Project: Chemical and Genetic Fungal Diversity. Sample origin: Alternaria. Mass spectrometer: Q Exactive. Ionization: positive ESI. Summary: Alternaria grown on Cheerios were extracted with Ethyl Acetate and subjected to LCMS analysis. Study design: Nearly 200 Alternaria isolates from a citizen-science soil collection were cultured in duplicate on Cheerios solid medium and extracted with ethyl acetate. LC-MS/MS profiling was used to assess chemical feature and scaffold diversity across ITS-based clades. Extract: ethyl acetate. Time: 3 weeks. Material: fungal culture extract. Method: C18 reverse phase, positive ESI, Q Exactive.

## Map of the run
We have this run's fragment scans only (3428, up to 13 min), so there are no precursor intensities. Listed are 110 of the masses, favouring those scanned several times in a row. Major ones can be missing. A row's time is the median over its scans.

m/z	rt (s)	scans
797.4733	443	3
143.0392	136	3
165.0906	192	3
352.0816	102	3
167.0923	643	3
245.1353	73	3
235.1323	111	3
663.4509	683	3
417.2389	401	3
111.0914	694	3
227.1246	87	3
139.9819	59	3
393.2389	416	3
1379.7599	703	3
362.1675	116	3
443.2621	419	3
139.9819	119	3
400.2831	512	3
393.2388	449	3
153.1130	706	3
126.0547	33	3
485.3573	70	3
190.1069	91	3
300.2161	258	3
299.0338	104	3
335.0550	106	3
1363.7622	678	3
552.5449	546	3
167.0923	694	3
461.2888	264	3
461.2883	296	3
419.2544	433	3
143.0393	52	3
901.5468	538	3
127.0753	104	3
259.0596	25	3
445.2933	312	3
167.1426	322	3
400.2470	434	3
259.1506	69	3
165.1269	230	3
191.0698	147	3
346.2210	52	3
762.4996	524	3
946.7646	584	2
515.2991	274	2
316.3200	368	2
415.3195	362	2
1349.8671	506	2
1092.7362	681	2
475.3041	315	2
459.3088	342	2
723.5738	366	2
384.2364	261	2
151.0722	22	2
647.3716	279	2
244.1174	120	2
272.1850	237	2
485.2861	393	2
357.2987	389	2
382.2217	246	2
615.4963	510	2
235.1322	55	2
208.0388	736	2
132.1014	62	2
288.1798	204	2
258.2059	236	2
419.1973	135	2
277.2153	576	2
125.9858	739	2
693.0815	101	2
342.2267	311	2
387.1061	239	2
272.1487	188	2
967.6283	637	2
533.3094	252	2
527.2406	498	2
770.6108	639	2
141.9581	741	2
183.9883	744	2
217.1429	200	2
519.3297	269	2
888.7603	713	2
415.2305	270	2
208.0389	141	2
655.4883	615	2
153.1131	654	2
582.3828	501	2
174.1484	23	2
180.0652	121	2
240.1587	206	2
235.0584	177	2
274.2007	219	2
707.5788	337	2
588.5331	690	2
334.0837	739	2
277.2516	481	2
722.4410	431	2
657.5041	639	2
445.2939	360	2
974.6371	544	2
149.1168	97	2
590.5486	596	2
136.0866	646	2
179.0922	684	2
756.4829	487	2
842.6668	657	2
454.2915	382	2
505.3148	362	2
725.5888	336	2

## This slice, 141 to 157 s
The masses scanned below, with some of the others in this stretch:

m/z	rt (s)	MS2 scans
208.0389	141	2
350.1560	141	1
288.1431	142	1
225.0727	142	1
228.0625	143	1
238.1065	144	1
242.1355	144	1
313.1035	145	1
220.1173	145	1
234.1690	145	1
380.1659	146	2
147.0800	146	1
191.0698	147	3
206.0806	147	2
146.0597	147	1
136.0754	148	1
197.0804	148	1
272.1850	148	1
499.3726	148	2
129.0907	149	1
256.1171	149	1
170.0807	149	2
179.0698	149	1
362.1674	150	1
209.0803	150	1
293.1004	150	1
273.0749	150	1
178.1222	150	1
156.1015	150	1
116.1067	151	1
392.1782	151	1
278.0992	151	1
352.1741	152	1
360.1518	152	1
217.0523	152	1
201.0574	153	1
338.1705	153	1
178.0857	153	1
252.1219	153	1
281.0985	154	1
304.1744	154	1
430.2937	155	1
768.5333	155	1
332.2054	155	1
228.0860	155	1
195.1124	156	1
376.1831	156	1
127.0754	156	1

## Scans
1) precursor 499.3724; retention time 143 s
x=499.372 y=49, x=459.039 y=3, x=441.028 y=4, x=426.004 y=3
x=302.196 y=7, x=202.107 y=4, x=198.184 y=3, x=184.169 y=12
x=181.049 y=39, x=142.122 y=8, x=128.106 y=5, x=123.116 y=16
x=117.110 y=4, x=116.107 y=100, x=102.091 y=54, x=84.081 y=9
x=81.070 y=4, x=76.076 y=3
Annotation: Likely formula C27H50N2O6 ([M+H]+, ion C27H51N2O6+).
Peak formulas, by exact mass:
- m/z 499.372 precursor
- m/z 302.196 C15H28NO5+
- m/z 184.169 C11H22NO+
- m/z 181.049 C9H9O4+
- m/z 142.122 C8H16NO+
- m/z 128.106 C7H14NO+
- m/z 116.107 C6H14NO+
- m/z 102.091 C5H12NO+
- m/z 84.081 C5H10N+

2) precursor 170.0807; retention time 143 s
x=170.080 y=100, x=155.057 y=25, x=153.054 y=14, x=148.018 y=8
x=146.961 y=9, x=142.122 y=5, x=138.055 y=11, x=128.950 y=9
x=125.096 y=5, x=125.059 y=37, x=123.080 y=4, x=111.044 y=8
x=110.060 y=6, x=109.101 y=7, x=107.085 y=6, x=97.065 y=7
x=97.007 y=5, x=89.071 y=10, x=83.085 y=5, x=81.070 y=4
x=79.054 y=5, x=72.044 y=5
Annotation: Composition C8H12NO3+; not identified further.
Peak formulas, by exact mass:
- m/z 170.080 precursor
- m/z 155.057 C7H9NO3+•
- m/z 153.054 C8H9O3+ (loss of NH3)
- m/z 138.055 C7H8NO2+ (loss of CH4O)
- m/z 125.059 C7H9O2+ (loss of CH3NO)
- m/z 111.044 C6H7O2+ (loss of C2H5NO)
- m/z 110.060 C6H8NO+ (loss of C2H4O2)
- m/z 97.065 C6H9O+ (loss of C2H3NO2)
- m/z 83.085 C6H11+ (loss of C2HNO3)
- m/z 81.070 C6H9+ (loss of C2H3NO3)
- m/z 79.054 C6H7+ (loss of C2H5NO3)
- m/z 72.044 C3H6NO+ (loss of C5H6O2)

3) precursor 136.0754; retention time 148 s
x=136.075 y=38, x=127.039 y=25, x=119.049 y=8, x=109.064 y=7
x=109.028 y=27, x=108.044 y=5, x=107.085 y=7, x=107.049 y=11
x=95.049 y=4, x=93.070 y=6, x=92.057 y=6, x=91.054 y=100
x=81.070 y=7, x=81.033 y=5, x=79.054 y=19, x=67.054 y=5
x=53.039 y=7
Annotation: Composition C8H10NO+; not identified further.
Peak formulas, by exact mass:
- m/z 136.075 precursor
- m/z 119.049 C8H7O+ (loss of NH3)
- m/z 109.064 C7H9O+ (loss of HCN)
- m/z 108.044 C6H6NO+ (loss of C2H4)
- m/z 107.049 C7H7O+ (loss of CH3N)
- m/z 95.049 C6H7O+ (loss of C2H3N)
- m/z 93.070 C7H9+ (loss of HNCO)
- m/z 91.054 C7H7+ (loss of CH3NO)
- m/z 81.070 C6H9+ (loss of C2HNO)
- m/z 81.033 C5H5O+ (loss of C3H5N)
- m/z 79.054 C6H7+ (loss of C2H3NO)
- m/z 67.054 C5H7+ (loss of C3H3NO)
- m/z 53.039 C4H5+ (loss of C4H5NO)

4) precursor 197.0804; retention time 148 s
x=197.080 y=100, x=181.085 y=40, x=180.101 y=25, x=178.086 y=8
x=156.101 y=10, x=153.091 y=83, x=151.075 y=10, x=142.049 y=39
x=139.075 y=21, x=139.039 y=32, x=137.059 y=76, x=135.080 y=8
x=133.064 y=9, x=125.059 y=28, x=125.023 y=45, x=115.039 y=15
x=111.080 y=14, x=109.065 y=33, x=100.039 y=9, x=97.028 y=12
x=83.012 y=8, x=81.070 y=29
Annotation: Composition C10H13O4+; not identified further. May be an in-source fragment.
Peak formulas, by exact mass:
- m/z 197.080 precursor
- m/z 153.091 C9H13O2+ (loss of CO2)
- m/z 151.075 C9H11O2+ (loss of CH2O2)
- m/z 139.075 C8H11O2+ (loss of C2H2O2)
- m/z 139.039 C7H7O3+ (loss of C3H6O)
- m/z 137.059 C8H9O2+ (loss of C2H4O2)
- m/z 135.080 C9H11O+ (loss of CH2O3)
- m/z 133.064 C9H9O+ (loss of CH2O2 + H2O)
- m/z 125.059 C7H9O2+ (loss of C3H4O2)
- m/z 125.023 C6H5O3+ (loss of C4H8O)
- m/z 115.039 C5H7O3+ (loss of C5H6O)
- m/z 111.080 C7H11O+ (loss of C3H2O3)
- m/z 109.065 C7H9O+ (loss of C3H4O3)
- m/z 97.028 C5H5O2+
- m/z 83.012 C4H3O2+
- m/z 81.070 C6H9+

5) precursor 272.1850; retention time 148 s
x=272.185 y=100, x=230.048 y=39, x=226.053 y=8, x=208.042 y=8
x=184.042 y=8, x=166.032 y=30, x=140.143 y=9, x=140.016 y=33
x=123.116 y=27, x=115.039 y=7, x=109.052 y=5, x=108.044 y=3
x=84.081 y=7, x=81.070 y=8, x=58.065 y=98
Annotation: Likely formula C14H25NO4 ([M+H]+, ion C14H26NO4+).
Peak formulas, by exact mass:
- m/z 272.185 precursor
- m/z 140.143 C9H18N+
- m/z 115.039 C5H7O3+
- m/z 84.081 C5H10N+
- m/z 81.070 C6H9+
- m/z 58.065 C3H8N+
Candidates for C14H25NO4 [M+H]+, with the chance of each:
- 13% COC(=O)CCC(=O)OC1CC(C)(C)NC(C)(C)C1
- 11% CC1(C)CC(OC(=O)CCCC(=O)O)CC(C)(C)N1
- 76% something else

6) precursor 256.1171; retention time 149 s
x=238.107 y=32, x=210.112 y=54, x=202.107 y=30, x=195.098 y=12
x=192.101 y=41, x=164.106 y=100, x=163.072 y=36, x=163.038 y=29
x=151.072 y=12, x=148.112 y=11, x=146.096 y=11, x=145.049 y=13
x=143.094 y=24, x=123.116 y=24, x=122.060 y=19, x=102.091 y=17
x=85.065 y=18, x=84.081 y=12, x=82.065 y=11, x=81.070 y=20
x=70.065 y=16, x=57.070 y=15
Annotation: Likely formula C12H17NO5 ([M+H]+, ion C12H18NO5+).
Peak formulas, by exact mass:
- m/z 238.107 C12H16NO4+ (loss of H2O)
- m/z 210.112 C11H16NO3+ (loss of CH2O2)
- m/z 202.107 C9H16NO4+ (loss of C3H2O)
- m/z 192.101 C11H14NO2+ (loss of CH2O2 + H2O)
- m/z 164.106 C10H14NO+ (loss of C2H4O4)
- m/z 163.038 C9H7O3+
- m/z 148.112 C10H14N+
- m/z 146.096 C10H12N+
- m/z 145.049 C6H9O4+
- m/z 122.060 C7H8NO+
- m/z 102.091 C5H12NO+
- m/z 85.065 C5H9O+
- m/z 84.081 C5H10N+
- m/z 82.065 C5H8N+
- m/z 81.070 C6H9+
- m/z 70.065 C4H8N+
- m/z 57.070 C4H9+

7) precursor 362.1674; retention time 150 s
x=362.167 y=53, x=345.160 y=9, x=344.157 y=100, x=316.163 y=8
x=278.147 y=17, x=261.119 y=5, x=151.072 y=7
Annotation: Likely formula C16H25N3O5 ([M+Na]+, ion C16H25N3NaO5+). Class: Carboxylic acids and derivatives.
Peak formulas, by exact mass:
- m/z 362.167 precursor
- m/z 344.157 C16H23N3NaO4+ (loss of H2O)
- m/z 316.163 C15H23N3NaO3+ (loss of CH2O2)
- m/z 278.147 C12H21N3NaO3+ (loss of C4H4O2)
- m/z 151.072 C7H12NaO2+

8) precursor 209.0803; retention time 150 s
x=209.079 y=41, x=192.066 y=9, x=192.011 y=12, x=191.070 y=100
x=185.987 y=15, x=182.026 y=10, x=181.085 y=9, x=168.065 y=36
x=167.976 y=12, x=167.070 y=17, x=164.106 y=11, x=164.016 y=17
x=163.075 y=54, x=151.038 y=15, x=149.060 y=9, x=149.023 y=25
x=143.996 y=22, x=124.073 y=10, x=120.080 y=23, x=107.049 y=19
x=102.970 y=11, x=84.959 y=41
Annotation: Neutral losses: H2O to 191.070, C2H2O to 167.070, CH2O2 to 163.075. Fragments with one fitting formula: 168.065 C8H10NO3+, 107.049 C7H7O+.

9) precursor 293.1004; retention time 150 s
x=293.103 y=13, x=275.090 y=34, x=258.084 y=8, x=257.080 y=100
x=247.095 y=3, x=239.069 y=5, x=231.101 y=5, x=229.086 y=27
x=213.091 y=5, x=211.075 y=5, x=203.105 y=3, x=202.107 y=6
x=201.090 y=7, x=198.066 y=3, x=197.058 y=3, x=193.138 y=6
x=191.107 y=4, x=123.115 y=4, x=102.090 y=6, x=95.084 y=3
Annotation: Formula C15H16O6, ion [M+H]+. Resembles Altenuene (COc1cc(O)c2c(c1)C1=CC(O)C(O)CC1(C)OC2=O) but not peak for peak; possibly an isomer. (Benzopyrans).
Peak formulas, by exact mass:
- m/z 293.103 precursor
- m/z 275.090 C15H15O5+ (loss of H2O)
- m/z 257.080 C15H13O4+ (loss of 2 H2O)
- m/z 247.095 C14H15O4+ (loss of CH2O2)
- m/z 231.101 C14H15O3+ (loss of CH2O3)
- m/z 229.086 C14H13O3+ (loss of CH2O2 + H2O)
- m/z 213.091 C14H13O2+ (loss of CH4O4)
- m/z 211.075 C14H11O2+
- m/z 203.105 C13H15O2+ (loss of C2H2O4)
- m/z 201.090 C13H13O2+ (loss of C2H4O4)
- m/z 197.058 C13H9O2+
- m/z 191.107 C12H15O2+

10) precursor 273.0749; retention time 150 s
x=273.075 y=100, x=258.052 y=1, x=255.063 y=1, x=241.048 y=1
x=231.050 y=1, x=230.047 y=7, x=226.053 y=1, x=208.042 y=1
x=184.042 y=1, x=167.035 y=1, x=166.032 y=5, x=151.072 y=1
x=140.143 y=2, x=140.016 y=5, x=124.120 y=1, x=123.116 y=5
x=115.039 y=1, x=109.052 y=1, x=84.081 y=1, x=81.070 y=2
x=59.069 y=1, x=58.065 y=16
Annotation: Best ion formula, uncertain: C15H13O5+.

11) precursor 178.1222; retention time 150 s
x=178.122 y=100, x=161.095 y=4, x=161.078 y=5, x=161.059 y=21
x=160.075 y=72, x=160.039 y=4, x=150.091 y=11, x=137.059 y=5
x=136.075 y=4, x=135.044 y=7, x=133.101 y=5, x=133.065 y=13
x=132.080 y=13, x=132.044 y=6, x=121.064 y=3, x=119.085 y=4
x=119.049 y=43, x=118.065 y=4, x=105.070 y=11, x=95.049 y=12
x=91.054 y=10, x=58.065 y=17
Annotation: Composition C11H16NO+; not identified further.
Peak formulas, by exact mass:
- m/z 178.122 precursor
- m/z 161.095 C11H13O+ (loss of NH3)
- m/z 150.091 C9H12NO+ (loss of C2H4)
- m/z 136.075 C8H10NO+ (loss of C3H6)
- m/z 133.101 C10H13+ (loss of CH3NO)
- m/z 133.065 C9H9O+ (loss of C2H7N)
- m/z 132.080 C9H10N+ (loss of C2H6O)
- m/z 121.064 C8H9O+ (loss of C3H7N)
- m/z 119.085 C9H11+ (loss of C2H5NO)
- m/z 119.049 C8H7O+ (loss of C3H9N)
- m/z 118.065 C8H8N+ (loss of C3H8O)
- m/z 105.070 C8H9+ (loss of C3H7NO)
- m/z 95.049 C6H7O+ (loss of C5H9N)
- m/z 91.054 C7H7+ (loss of C4H9NO)
- m/z 58.065 C3H8N+
Candidates for C11H16NO [M]+, with the chance of each:
- 25% (2-formylphenyl)methyl-trimethylazanium, C[N+](C)(C)Cc1ccccc1C=O
- 4% trimethyl(phenacyl)azanium, C[N+](C)(C)CC(=O)c1ccccc1
- 3% (3-formylphenyl)methyl-trimethylazanium, C[N+](C)(C)Cc1cccc(C=O)c1
- 68% something else

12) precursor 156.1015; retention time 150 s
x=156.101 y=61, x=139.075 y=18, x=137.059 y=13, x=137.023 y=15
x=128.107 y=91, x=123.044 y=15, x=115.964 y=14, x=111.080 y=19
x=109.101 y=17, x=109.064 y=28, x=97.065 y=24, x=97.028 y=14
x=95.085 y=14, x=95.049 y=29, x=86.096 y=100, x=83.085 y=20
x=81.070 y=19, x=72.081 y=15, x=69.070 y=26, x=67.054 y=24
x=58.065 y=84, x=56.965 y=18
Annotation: Composition C8H14NO2+; not identified further.
Peak formulas, by exact mass:
- m/z 156.101 precursor
- m/z 139.075 C8H11O2+ (loss of NH3)
- m/z 111.080 C7H11O+ (loss of CH3NO)
- m/z 109.064 C7H9O+ (loss of CH5NO)
- m/z 97.065 C6H9O+ (loss of C2H5NO)
- m/z 97.028 C5H5O2+ (loss of C3H9N)
- m/z 95.085 C7H11+ (loss of CH3NO2)
- m/z 95.049 C6H7O+ (loss of C2H7NO)
- m/z 83.085 C6H11+ (loss of C2H3NO2)
- m/z 81.070 C6H9+ (loss of C2H5NO2)
- m/z 69.070 C5H9+ (loss of C3H5NO2)
- m/z 67.054 C5H7+ (loss of C3H7NO2)

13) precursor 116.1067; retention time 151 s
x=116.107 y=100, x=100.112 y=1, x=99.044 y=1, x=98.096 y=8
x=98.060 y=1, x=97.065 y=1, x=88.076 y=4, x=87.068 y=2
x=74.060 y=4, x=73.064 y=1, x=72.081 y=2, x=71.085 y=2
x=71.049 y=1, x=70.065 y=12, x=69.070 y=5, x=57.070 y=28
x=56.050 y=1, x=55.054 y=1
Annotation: Composition C6H14NO+; not identified further. May be an in-source fragment.
Peak formulas, by exact mass:
- m/z 116.107 precursor
- m/z 98.096 C6H12N+ (loss of H2O)
- m/z 88.076 C4H10NO+ (loss of C2H4)
- m/z 74.060 C3H8NO+ (loss of C3H6)
- m/z 73.064 C4H9O+ (loss of C2H5N)
- m/z 72.081 C4H10N+ (loss of C2H4O)
- m/z 71.085 C5H11+ (loss of CH3NO)
- m/z 71.049 C4H7O+ (loss of C2H7N)
- m/z 70.065 C4H8N+ (loss of C2H6O)
- m/z 69.070 C5H9+ (loss of CH5NO)
- m/z 57.070 C4H9+ (loss of C2H5NO)

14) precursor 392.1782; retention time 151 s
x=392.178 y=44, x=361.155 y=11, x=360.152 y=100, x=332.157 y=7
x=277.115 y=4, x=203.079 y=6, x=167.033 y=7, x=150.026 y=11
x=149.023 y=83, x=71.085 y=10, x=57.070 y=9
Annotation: Best ion formula, uncertain: C17H27N3NaO6+. This ion alone may not settle the call.
Peak formulas, by exact mass:
- m/z 392.178 precursor
- m/z 360.152 C16H23N3NaO5+ (loss of CH4O)
- m/z 332.157 C15H23N3NaO4+ (loss of C2H4O2)
- m/z 277.115 C12H18N2NaO4+
- m/z 203.079 C9H12N2NaO2+
- m/z 167.033 C8H7O4+
- m/z 149.023 C8H5O3+
- m/z 71.085 C5H11+
- m/z 57.070 C4H9+

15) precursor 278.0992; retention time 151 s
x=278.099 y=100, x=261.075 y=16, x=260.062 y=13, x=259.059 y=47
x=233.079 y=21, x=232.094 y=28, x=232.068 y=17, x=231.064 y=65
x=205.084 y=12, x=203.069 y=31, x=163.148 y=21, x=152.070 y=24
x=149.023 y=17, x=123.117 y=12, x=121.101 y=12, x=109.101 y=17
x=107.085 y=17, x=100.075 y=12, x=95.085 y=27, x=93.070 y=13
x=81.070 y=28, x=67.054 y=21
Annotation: Elutes with scan 6, and together they fit one molecule, C12H17NO5, as [M+H]+ there and [M+Na]+ here. That would make the ion C12H17NNaO5+.
Peak formulas, by exact mass:
- m/z 278.099 precursor
- m/z 232.094 C11H15NNaO3+ (loss of CH2O2)
- m/z 205.084 C10H14NaO3+ (loss of C2H3NO2)
- m/z 203.069 C12H11O3+
- m/z 152.070 C8H10NO2+
- m/z 149.023 C8H5O3+
- m/z 109.101 C8H13+
- m/z 107.085 C8H11+
- m/z 100.075 C5H10NO+
- m/z 95.085 C7H11+
- m/z 93.070 C7H9+
- m/z 81.070 C6H9+
- m/z 67.054 C5H7+

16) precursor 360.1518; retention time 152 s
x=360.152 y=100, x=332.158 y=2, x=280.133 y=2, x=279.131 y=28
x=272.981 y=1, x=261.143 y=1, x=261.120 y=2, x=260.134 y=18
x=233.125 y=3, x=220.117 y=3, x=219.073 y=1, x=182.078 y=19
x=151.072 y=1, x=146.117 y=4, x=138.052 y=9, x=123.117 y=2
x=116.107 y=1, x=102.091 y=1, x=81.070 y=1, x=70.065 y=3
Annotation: Composition C16H23N3NaO5+; not identified further. Class: Carboxylic acids and derivatives. This ion alone may not settle the call.
Peak formulas, by exact mass:
- m/z 360.152 precursor
- m/z 279.131 C12H20N2NaO4+ (loss of C4H3NO)
- m/z 261.120 C12H18N2NaO3+ (loss of C4H5NO2)
- m/z 233.125 C11H18N2NaO2+
- m/z 220.117 C9H18NO5+
- m/z 219.073 C9H12N2NaO3+
- m/z 182.078 C7H13NNaO3+
- m/z 151.072 C7H12NaO2+
- m/z 146.117 C7H16NO2+
- m/z 138.052 C5H9NNaO2+
- m/z 116.107 C6H14NO+
- m/z 70.065 C4H8N+

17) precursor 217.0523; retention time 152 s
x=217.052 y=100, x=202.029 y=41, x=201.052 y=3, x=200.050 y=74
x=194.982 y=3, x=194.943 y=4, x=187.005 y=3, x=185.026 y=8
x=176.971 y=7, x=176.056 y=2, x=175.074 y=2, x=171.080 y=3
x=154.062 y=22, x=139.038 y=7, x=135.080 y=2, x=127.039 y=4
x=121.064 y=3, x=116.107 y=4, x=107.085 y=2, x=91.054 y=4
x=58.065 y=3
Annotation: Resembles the [M+H]+ spectrum of Methiocarb-sulfoxide phenol (Cc1cc(O)cc(C)c1S(C)=O, m/z 185.0631); the precursor differs by +O2. (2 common, 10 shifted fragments) That gives C9H12O4S ([M+H]+). The formula is firmer than the structure.
Peak formulas, by exact mass:
- m/z 217.052 precursor
- m/z 202.029 C8H10O4S+•
- m/z 200.050 C9H12O3S+•
- m/z 185.026 C8H9O3S+ (loss of CH4O)
- m/z 154.062 C8H10O3+•
- m/z 139.038 C7H7O3+ (loss of C2H6OS)
- m/z 127.039 C6H7O3+ (loss of C3H6OS)
- m/z 121.064 C8H9O+ (loss of CH4O3S)
- m/z 91.054 C7H7+

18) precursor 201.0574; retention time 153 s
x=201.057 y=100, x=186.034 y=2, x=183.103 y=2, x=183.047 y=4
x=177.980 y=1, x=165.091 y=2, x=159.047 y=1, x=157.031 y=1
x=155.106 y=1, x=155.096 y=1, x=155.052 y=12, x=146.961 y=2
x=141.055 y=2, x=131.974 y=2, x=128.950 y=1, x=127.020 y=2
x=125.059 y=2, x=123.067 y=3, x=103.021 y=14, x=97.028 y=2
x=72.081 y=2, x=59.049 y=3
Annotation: Neutral losses: H2O to 183.047, CH2O2 to 155.052. Fragments with one fitting formula: 141.055 C7H9O3+, 125.059 C7H9O2+, 97.028 C5H5O2+, 59.049 C3H7O+.

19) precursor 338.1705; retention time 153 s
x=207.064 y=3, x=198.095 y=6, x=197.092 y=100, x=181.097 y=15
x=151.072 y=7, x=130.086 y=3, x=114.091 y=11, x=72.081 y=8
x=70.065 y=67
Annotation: Likely formula C16H23N3O5 ([M+H]+, ion C16H24N3O5+). Class: Carboxylic acids and derivatives.
Peak formulas, by exact mass:
- m/z 197.092 C9H13N2O3+
- m/z 181.097 C9H13N2O2+
- m/z 114.091 C6H12NO+
- m/z 72.081 C4H10N+
- m/z 70.065 C4H8N+
Candidates for C16H23N3O5 [M+H]+, with the chance of each:
- 11% CC(=O)NC(C(=O)N1CCCC1C(=O)N1C(=O)CCC1=O)C(C)C (in silico)
- 89% something else

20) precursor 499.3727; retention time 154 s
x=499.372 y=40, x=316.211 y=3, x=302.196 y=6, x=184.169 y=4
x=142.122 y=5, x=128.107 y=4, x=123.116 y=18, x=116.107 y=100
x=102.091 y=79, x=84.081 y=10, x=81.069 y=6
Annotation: Likely formula C27H50N2O6 ([M+H]+, ion C27H51N2O6+).
Peak formulas, by exact mass:
- m/z 499.372 precursor
- m/z 302.196 C15H28NO5+
- m/z 184.169 C11H22NO+
- m/z 142.122 C8H16NO+
- m/z 128.107 C7H14NO+
- m/z 116.107 C6H14NO+
- m/z 102.091 C5H12NO+
- m/z 84.081 C5H10N+
- m/z 81.069 C6H9+

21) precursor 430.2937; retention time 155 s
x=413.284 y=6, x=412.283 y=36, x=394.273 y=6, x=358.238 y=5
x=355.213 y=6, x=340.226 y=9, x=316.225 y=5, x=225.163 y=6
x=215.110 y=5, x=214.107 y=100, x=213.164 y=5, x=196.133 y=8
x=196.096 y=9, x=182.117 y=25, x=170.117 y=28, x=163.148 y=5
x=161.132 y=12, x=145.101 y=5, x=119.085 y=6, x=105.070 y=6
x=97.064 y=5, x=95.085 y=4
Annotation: Level 2: C26H39NO4 | [M+H]+ | CCC(C)c1c(O)c(C(=O)C2C3C(C)CC(C)CC3C=CC2C2(C)OC2C)c(O)n1C.
Peak formulas, by exact mass:
- m/z 412.283 C26H38NO3+ (loss of H2O)
- m/z 394.273 C26H36NO2+ (loss of 2 H2O)
- m/z 340.226 C22H30NO2+ (loss of C4H10O2)
- m/z 316.225 C20H30NO2+
- m/z 225.163 C17H21+
- m/z 214.107 C10H16NO4+
- m/z 213.164 C16H21+
- m/z 196.133 C11H18NO2+
- m/z 196.096 C10H14NO3+ from *C(=O)c1c(O)c(C(C)CC)n(C)c1O
- m/z 182.117 C10H16NO2+
- m/z 170.117 C9H16NO2+ from *c1c(O)c(C(C)CC)n(C)c1O
- m/z 163.148 C12H19+
- m/z 161.132 C12H17+
- m/z 145.101 C11H13+
- m/z 119.085 C9H11+
- m/z 105.070 C8H9+
- m/z 97.064 C6H9O+
- m/z 95.085 C7H11+

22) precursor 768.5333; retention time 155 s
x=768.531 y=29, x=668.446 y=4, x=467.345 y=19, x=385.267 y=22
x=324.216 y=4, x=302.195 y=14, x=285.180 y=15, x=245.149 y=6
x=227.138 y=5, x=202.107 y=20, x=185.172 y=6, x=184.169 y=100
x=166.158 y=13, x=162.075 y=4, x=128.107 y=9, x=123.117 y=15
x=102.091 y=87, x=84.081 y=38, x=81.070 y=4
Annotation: Fragments with one fitting formula: 166.158 C11H20N+, 128.107 C7H14NO+, 102.091 C5H12NO+, 84.081 C5H10N+. Possible markers: 84.081 (lysine or pipecolate immonium).

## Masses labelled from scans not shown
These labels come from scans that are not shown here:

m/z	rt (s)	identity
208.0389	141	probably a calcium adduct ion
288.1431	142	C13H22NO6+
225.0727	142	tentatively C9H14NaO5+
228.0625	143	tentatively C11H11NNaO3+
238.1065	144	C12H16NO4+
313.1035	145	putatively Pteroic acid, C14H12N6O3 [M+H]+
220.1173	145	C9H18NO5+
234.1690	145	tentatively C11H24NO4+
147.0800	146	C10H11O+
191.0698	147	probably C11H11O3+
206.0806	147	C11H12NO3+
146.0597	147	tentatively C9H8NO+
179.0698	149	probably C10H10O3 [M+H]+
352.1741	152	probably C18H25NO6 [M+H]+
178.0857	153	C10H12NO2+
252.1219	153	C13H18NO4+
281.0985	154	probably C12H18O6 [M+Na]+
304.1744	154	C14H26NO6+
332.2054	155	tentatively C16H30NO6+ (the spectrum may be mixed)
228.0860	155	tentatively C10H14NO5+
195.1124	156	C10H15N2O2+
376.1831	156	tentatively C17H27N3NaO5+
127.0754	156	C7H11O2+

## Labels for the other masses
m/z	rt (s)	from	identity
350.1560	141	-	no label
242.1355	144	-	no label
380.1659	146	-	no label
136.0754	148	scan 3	C8H10NO+
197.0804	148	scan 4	C10H13O4+
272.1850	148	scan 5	probably C14H25NO4 [M+H]+
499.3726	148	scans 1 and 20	probably C27H50N2O6 [M+H]+
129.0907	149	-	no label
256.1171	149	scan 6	probably C12H17NO5 [M+H]+
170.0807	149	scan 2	C8H12NO3+
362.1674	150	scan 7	probably C16H25N3O5 [M+Na]+
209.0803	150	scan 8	no label
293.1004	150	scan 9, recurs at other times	tentatively Altenuene or an isomer, C15H16O6 [M+H]+ (perhaps background, or a peak's tail)
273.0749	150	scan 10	tentatively C15H13O5+
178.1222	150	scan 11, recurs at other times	C11H16NO+ (perhaps background, or a peak's tail)
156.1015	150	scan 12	C8H14NO2+
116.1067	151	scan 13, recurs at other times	C6H14NO+ (perhaps background, or a peak's tail)
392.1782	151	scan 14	tentatively C17H27N3NaO6+
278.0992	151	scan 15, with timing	probably [M+Na]+ of the molecule that gives 256.1171 (C12H17NO5)
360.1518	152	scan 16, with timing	probably [M+Na]+ of the molecule that gives 338.1705 (C16H23N3O5)
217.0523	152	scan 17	probably C9H12O4S [M+H]+
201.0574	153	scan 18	no label
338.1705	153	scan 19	probably C16H23N3O5 [M+H]+
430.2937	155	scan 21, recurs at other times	putatively CCC(C)c1c(O)c(C(=O)C2C3C(C)CC(C)CC3C=CC2C2(C)OC2C)c(O)n1C, C26H39NO4 [M+H]+ (perhaps background, or a peak's tail)
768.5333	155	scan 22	no label

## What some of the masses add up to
- At 149 s, 2 masses probably come from one molecule, C12H17NO5: 256.1171 [M+H]+ and 278.0992 [M+Na]+.
- At 153 s, 2 masses probably come from one molecule, C16H23N3O5: 338.1705 [M+H]+ and 360.1518 [M+Na]+.